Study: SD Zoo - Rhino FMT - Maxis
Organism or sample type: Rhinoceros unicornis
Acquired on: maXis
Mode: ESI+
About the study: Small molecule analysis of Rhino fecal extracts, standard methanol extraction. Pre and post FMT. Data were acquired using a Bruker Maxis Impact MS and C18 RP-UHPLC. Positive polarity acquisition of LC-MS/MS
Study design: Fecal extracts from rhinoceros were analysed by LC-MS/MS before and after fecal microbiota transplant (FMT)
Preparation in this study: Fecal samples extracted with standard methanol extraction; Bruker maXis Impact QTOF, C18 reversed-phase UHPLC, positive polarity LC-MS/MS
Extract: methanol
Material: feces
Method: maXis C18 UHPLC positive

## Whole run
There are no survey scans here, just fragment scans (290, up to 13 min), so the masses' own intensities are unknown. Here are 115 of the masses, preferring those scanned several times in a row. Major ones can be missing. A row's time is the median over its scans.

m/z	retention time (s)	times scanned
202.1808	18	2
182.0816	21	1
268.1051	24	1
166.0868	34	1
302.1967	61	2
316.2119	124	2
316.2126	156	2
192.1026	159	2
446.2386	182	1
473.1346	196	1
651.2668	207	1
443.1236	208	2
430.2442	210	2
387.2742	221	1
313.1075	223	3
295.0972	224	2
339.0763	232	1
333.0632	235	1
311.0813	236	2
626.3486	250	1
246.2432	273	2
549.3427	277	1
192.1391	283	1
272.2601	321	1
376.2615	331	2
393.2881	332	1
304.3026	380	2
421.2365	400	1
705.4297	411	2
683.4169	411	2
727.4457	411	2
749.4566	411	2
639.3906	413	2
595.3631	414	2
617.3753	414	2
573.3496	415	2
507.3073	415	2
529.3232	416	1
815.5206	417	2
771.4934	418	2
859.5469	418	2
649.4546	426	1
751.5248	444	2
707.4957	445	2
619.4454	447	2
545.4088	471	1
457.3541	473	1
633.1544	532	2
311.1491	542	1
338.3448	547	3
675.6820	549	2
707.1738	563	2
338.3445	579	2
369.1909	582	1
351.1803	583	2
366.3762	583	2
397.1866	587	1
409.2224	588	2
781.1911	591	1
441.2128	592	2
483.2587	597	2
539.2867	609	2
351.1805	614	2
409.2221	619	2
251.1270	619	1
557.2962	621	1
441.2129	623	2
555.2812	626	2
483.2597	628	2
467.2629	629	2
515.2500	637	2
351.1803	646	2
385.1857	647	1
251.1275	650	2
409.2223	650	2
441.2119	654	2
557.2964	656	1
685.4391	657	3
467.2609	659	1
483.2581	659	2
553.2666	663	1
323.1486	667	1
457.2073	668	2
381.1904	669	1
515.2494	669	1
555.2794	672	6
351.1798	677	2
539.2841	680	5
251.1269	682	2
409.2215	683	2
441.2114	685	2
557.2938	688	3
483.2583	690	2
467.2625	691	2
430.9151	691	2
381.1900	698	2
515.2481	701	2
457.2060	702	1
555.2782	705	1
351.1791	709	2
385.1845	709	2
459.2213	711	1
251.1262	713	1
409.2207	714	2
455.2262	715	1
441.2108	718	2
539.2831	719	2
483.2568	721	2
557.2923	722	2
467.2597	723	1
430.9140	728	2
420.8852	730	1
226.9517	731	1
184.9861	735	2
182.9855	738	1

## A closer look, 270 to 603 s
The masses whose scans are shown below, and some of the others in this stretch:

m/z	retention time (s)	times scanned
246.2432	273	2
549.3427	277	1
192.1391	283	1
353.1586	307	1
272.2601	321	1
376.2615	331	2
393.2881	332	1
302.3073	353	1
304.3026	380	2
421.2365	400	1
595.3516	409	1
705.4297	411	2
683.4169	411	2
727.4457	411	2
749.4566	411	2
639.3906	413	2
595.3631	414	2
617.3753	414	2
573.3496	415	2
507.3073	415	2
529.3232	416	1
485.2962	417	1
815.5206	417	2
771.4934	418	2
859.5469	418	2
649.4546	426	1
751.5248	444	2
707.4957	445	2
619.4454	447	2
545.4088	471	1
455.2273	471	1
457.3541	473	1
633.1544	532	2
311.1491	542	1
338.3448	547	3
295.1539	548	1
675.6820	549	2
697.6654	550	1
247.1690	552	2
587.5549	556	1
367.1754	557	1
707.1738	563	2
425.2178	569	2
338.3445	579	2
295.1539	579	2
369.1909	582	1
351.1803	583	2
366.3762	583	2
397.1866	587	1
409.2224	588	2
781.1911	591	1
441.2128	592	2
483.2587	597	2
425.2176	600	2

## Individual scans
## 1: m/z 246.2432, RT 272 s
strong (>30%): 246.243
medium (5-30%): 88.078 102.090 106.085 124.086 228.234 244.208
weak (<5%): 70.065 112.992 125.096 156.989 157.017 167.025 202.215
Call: The ion is C14H32NO2+. A better scan would help confirm this.

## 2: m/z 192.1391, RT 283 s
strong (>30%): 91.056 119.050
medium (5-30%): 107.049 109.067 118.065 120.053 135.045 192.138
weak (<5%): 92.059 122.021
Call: The ion is C12H18NO+. Likely class: Benzene and substituted derivatives.
Peak assignments: 91.056 = C7H7+ | 107.049 = C7H7O+ | 109.067 = C7H9O+ | 118.065 = C8H8N+ | 119.050 = C8H7O+ | 192.138 = C12H18NO+ precursor

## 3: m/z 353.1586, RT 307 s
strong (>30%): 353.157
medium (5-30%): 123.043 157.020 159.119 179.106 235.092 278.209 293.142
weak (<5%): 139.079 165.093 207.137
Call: Tentative composition C16H26NaO7+. A better scan would help confirm this.

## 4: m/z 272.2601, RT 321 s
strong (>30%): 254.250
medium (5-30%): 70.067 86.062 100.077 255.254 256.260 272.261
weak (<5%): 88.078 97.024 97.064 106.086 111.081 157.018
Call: Ion C16H34NO2+, likely [M+H]+ of C16H33NO2; structure open.
Possible structures for C16H33NO2 [M+H]+ (probability): CCCCCCCCCCCCN1CCOC(O)C1 (in silico): 11% | none of these: 89%
Peak assignments: 70.067 = C4H8N+ | 86.062 = C4H8NO+ | 100.077 = C5H10NO+ | 254.250 = C16H32NO+ | 272.261 = C16H34NO2+ precursor

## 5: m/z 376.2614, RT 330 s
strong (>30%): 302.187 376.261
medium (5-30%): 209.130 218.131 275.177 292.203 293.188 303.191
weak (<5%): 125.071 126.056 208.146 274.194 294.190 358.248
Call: [M+H]+ of C21H33N3O3, probably CC(C)(C)C(=O)Nc1cc(NC(=O)C(C)(C)C)cc(NC(=O)C(C)(C)C)c1. Likely class: Benzene and substituted derivatives.
Possible structures for C21H33N3O3 [M+H]+ (probability): CC(C)(C)C(=O)Nc1cc(NC(=O)C(C)(C)C)cc(NC(=O)C(C)(C)C)c1: 71% | none of these: 29%
Peak assignments: 125.071 = C6H9N2O+ | 126.056 = C6H8NO2+ | 208.146 = C11H18N3O+ | 209.130 = C11H17N2O2+ | 218.131 = C12H16N3O+ | 274.194 = C16H24N3O+ | 275.177 = C16H23N2O2+ | 292.203 = C16H26N3O2+ | 293.188 = C16H25N2O3+ | 302.187 = C17H24N3O2+ | 358.248 = C21H32N3O2+ | 376.261 = C21H34N3O3+ precursor

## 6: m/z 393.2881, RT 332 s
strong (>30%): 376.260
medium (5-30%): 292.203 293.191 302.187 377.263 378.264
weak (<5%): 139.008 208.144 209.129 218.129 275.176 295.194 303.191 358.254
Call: Comes out with scan 5, and the two masses fit one molecule, C21H33N3O3, as [M+H]+ there and [M+NH4]+ here. [M+NH4]+ of C21H33N3O3; best candidate, uncertain: CC(C)(C)C(=O)Nc1cc(NC(=O)C(C)(C)C)cc(NC(=O)C(C)(C)C)c1. Likely class: Benzene and substituted derivatives.
Possible structures for C21H33N3O3 [M+NH4]+ (probability): CC(C)(C)C(=O)Nc1cc(NC(=O)C(C)(C)C)cc(NC(=O)C(C)(C)C)c1: 67% | N-[3,5-bis(2-methylbutanoylamino)phenyl]-2-methylbutanamide, CCC(C)C(=O)Nc1cc(NC(=O)C(C)CC)cc(NC(=O)C(C)CC)c1: 5% | none of these: 28%
Peak assignments: 209.129 = C11H17N2O2+ | 292.203 = C16H26N3O2+ | 376.260 = C21H34N3O3+

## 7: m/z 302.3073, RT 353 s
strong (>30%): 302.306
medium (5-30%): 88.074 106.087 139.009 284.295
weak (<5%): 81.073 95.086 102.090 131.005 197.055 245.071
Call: The ion is C18H40NO2+.

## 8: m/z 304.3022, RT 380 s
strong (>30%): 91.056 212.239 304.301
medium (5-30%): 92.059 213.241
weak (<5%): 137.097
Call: [M]+ of C21H38N: Benzododecinium, CCCCCCCCCCCC[N+](C)(C)Cc1ccccc1, or an isomer much like it. Likely class: Benzene and substituted derivatives.
Peak assignments: 91.056 = C7H7+ | 212.239 = C14H30N+ | 304.301 = C21H38N+ precursor

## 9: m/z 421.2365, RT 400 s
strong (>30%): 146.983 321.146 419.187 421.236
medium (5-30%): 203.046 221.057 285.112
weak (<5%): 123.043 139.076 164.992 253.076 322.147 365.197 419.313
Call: Ion C18H39NaO7P+, likely [M+Na]+ of C18H39O7P; structure open. Likely class: Organic phosphoric acids and derivatives.
Possible structures for C18H39O7P [M+Na]+ (probability): Tri(butoxyethyl)phosphate, CCCCOCCOP(=O)(OCCOCCCC)OCCOCCCC: 16% | none of these: 84%
Peak assignments: 164.992 = C2H7NaO5P+ | 285.112 = C10H22O7P+ | 321.146 = C12H27NaO6P+ | 421.236 = C18H39NaO7P+ precursor

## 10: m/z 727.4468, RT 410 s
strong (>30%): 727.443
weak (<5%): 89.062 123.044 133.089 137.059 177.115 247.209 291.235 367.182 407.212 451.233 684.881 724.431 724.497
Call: Small ions: 89.062 C4H9O2+. Possible markers: 89.062 (polyethylene glycol unit).

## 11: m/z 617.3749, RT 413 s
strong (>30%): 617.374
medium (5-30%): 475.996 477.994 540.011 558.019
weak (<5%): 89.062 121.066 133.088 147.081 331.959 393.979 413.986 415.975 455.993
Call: Small ions: 89.062 C4H9O2+.

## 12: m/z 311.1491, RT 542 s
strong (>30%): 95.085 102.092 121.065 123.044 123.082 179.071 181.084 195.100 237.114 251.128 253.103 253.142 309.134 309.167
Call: Tentative composition C14H24NaO6+. A better scan would help confirm this.
Peak assignments: 121.065 = C8H9O+ | 123.082 = C8H11O+ | 181.084 = C8H14NaO3+ | 251.128 = C12H20NaO4+ | 253.142 = C12H22NaO4+

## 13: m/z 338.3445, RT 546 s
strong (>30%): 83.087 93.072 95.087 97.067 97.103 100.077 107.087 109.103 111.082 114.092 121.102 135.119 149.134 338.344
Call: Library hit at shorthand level: FA 22:1 amide | C22H43NO | [M+H]+. Belongs to fatty acid amide.
Peak assignments: 83.087 = C6H11+ | 93.072 = C7H9+ | 95.087 = C7H11+ | 97.067 = C6H9O+ | 97.103 = C7H13+ | 100.077 = C5H10NO+ | 107.087 = C8H11+ | 109.103 = C8H13+ | 111.082 = C7H11O+ | 114.092 = C6H12NO+ | 121.102 = C9H13+ | 135.119 = C10H15+ | 149.134 = C11H17+ | 338.344 = C22H44NO+ precursor

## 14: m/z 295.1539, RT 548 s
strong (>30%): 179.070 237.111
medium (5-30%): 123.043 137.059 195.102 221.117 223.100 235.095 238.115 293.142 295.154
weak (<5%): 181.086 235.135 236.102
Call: Tentative composition C14H24NaO5+.
Possible structures for C14H24O5 [M+Na]+ (probability): 1,2-bis[(4S)-2,2-dimethyl-1,3-dioxolan-4-yl]but-3-en-2-ol, C=CC(O)(CC1COC(C)(C)O1)C1COC(C)(C)O1: 16% | none of these: 84%
Peak assignments: 235.095 = C11H16NaO4+ | 295.154 = C14H24NaO5+ precursor

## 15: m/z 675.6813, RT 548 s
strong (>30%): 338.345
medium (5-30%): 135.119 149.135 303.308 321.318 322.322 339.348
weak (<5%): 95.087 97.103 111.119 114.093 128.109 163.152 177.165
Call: Appears at about the same time as scan 13, and together they fit one molecule, C22H43NO, as [M+H]+ there and [2M+H]+ here. So this ion is probably C44H87N2O2+.
Peak assignments: 97.103 = C7H13+ | 114.093 = C6H12NO+ | 135.119 = C10H15+ | 149.135 = C11H17+ | 177.165 = C13H21+ | 303.308 = C22H39+ | 321.318 = C22H41O+ | 338.345 = C22H44NO+

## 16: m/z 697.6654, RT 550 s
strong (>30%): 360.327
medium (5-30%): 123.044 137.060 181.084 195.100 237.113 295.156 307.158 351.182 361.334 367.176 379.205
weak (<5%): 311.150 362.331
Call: Appears at about the same time as scan 13, and together they fit one molecule, C22H43NO, as [M+H]+ there and [2M+Na]+ here. The ion is then C44H86N2NaO2+.

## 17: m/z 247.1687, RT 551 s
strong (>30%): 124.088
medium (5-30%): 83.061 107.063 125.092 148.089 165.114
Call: Tentative composition C12H19N6+.
Peak assignments: 83.061 = C4H7N2+ | 107.063 = C6H7N2+ | 124.088 = C6H10N3+ | 148.089 = C8H10N3+ | 165.114 = C8H13N4+

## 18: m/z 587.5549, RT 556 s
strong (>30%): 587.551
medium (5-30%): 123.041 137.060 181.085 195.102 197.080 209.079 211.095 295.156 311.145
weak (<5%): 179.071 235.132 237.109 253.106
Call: Tentative composition C36H72N2NaO2+. Another ion of the same compound would help confirm this.

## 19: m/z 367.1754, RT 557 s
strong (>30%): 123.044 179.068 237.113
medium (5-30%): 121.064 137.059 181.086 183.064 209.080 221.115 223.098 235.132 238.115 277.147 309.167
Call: Ion C17H28NaO7+, likely [M+Na]+ of C17H28O7; structure open.
Peak assignments: 121.064 = C6H10NaO+ | 183.064 = C7H12NaO4+ | 221.115 = C11H18NaO3+ | 277.147 = C16H21O4+ | 309.167 = C15H26NaO5+

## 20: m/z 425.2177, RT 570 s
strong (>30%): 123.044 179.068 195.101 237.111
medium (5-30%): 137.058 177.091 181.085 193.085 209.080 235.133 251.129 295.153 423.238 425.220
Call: Ion C20H34NaO8+, likely [M+Na]+ of C20H34O8; structure open.

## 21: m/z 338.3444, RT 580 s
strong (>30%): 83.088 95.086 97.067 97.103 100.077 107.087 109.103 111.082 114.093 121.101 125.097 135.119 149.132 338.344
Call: Tentatively the lipid FA 22:1 amide (C22H43NO, [M+H]+).
Peak assignments: 83.088 = C6H11+ | 95.086 = C7H11+ | 97.067 = C6H9O+ | 97.103 = C7H13+ | 100.077 = C5H10NO+ | 107.087 = C8H11+ | 109.103 = C8H13+ | 111.082 = C7H11O+ | 114.093 = C6H12NO+ | 121.101 = C9H13+ | 125.097 = C8H13O+ | 135.119 = C10H15+ | 149.132 = C11H17+ | 338.344 = C22H44NO+ precursor

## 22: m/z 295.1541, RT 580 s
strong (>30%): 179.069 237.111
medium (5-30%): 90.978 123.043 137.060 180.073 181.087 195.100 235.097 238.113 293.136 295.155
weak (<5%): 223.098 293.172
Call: Tentative composition C14H24NaO5+.
Possible structures for C14H24O5 [M+Na]+ (probability): 1,2-bis[(4S)-2,2-dimethyl-1,3-dioxolan-4-yl]but-3-en-2-ol, C=CC(O)(CC1COC(C)(C)O1)C1COC(C)(C)O1: 16% | none of these: 84%
Peak assignments: 90.978 = C3NaO2+ | 235.097 = C11H16NaO4+ | 295.155 = C14H24NaO5+ precursor

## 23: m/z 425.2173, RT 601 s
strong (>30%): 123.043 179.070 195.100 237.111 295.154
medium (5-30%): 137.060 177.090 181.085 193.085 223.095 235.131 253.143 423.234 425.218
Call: Ion C20H34NaO8+, likely [M+Na]+ of C20H34O8; structure open.
Peak assignments: 177.090 = C9H14NaO2+ | 181.085 = C8H14NaO3+ | 193.085 = C9H14NaO3+ | 223.095 = C10H16NaO4+ | 425.218 = C20H34NaO8+ precursor

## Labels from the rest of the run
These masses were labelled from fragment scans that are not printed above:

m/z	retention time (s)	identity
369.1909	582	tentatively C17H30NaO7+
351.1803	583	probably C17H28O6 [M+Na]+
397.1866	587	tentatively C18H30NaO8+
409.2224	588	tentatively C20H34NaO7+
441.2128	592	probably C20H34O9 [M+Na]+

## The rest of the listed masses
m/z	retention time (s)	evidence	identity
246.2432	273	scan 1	probably C14H32NO2+
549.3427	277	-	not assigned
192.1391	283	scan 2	C12H18NO+
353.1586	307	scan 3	tentatively C16H26NaO7+
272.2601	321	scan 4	probably C16H33NO2 [M+H]+
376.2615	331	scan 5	likely CC(C)(C)C(=O)Nc1cc(NC(=O)C(C)(C)C)cc(NC(=O)C(C)(C)C)c1, C21H33N3O3 [M+H]+, usually a lab contaminant
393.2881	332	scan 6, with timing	probably [M+NH4]+ of the molecule that gives 376.2615 (C21H33N3O3), usually a lab contaminant
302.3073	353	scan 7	probably C18H40NO2+
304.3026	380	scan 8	Benzododecinium or an isomer, C21H38N [M]+, usually a lab contaminant
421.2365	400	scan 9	probably C18H39O7P [M+Na]+
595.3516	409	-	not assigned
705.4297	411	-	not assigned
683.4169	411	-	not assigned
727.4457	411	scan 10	not assigned
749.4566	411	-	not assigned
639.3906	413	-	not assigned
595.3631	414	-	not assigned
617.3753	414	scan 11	not assigned
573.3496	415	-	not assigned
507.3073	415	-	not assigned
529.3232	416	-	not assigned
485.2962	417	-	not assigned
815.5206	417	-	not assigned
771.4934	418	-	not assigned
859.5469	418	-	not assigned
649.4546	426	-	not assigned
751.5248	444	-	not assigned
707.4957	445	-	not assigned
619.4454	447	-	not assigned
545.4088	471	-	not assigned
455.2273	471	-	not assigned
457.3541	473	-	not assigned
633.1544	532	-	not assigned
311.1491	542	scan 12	tentatively C14H24NaO6+
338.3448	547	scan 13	putatively FA 22:1 amide, C22H43NO [M+H]+, usually a lab contaminant
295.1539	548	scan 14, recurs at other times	tentatively C14H24NaO5+ (perhaps background, or a peak's tail)
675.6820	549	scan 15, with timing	probably [2M+H]+ of the molecule that gives 338.3448 (putatively FA 22:1 amide), usually a lab contaminant
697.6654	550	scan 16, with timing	probably [2M+Na]+ of the molecule that gives 338.3448 (putatively FA 22:1 amide), usually a lab contaminant
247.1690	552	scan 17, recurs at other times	tentatively C12H19N6+ (perhaps background, or a peak's tail)
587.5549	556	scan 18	tentatively C36H72N2NaO2+
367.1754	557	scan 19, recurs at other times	probably C17H28O7 [M+Na]+ (perhaps background, or a peak's tail)
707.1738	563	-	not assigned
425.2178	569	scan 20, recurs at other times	probably C20H34O8 [M+Na]+ (perhaps background, or a peak's tail)
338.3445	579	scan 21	tentatively FA 22:1 amide, C22H43NO [M+H]+, usually a lab contaminant
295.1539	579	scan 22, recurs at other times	tentatively C14H24NaO5+ (perhaps background, or a peak's tail)
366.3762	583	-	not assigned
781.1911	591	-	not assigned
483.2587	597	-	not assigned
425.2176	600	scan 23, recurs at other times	probably C20H34O8 [M+Na]+ (perhaps background, or a peak's tail)

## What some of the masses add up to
- At 331 s, 2 masses probably come from one molecule, likely CC(C)(C)C(=O)Nc1cc(NC(=O)C(C)(C)C)cc(NC(=O)C(C)(C)C)c1 (C21H33N3O3), usually a lab contaminant: 376.2615 [M+H]+ and 393.2881 [M+NH4]+.
- At 547 s, 3 masses probably come from one molecule, putatively FA 22:1 amide (C22H43NO), usually a lab contaminant: 338.3448 [M+H]+, 675.6820 [2M+H]+ and 697.6654 [2M+Na]+.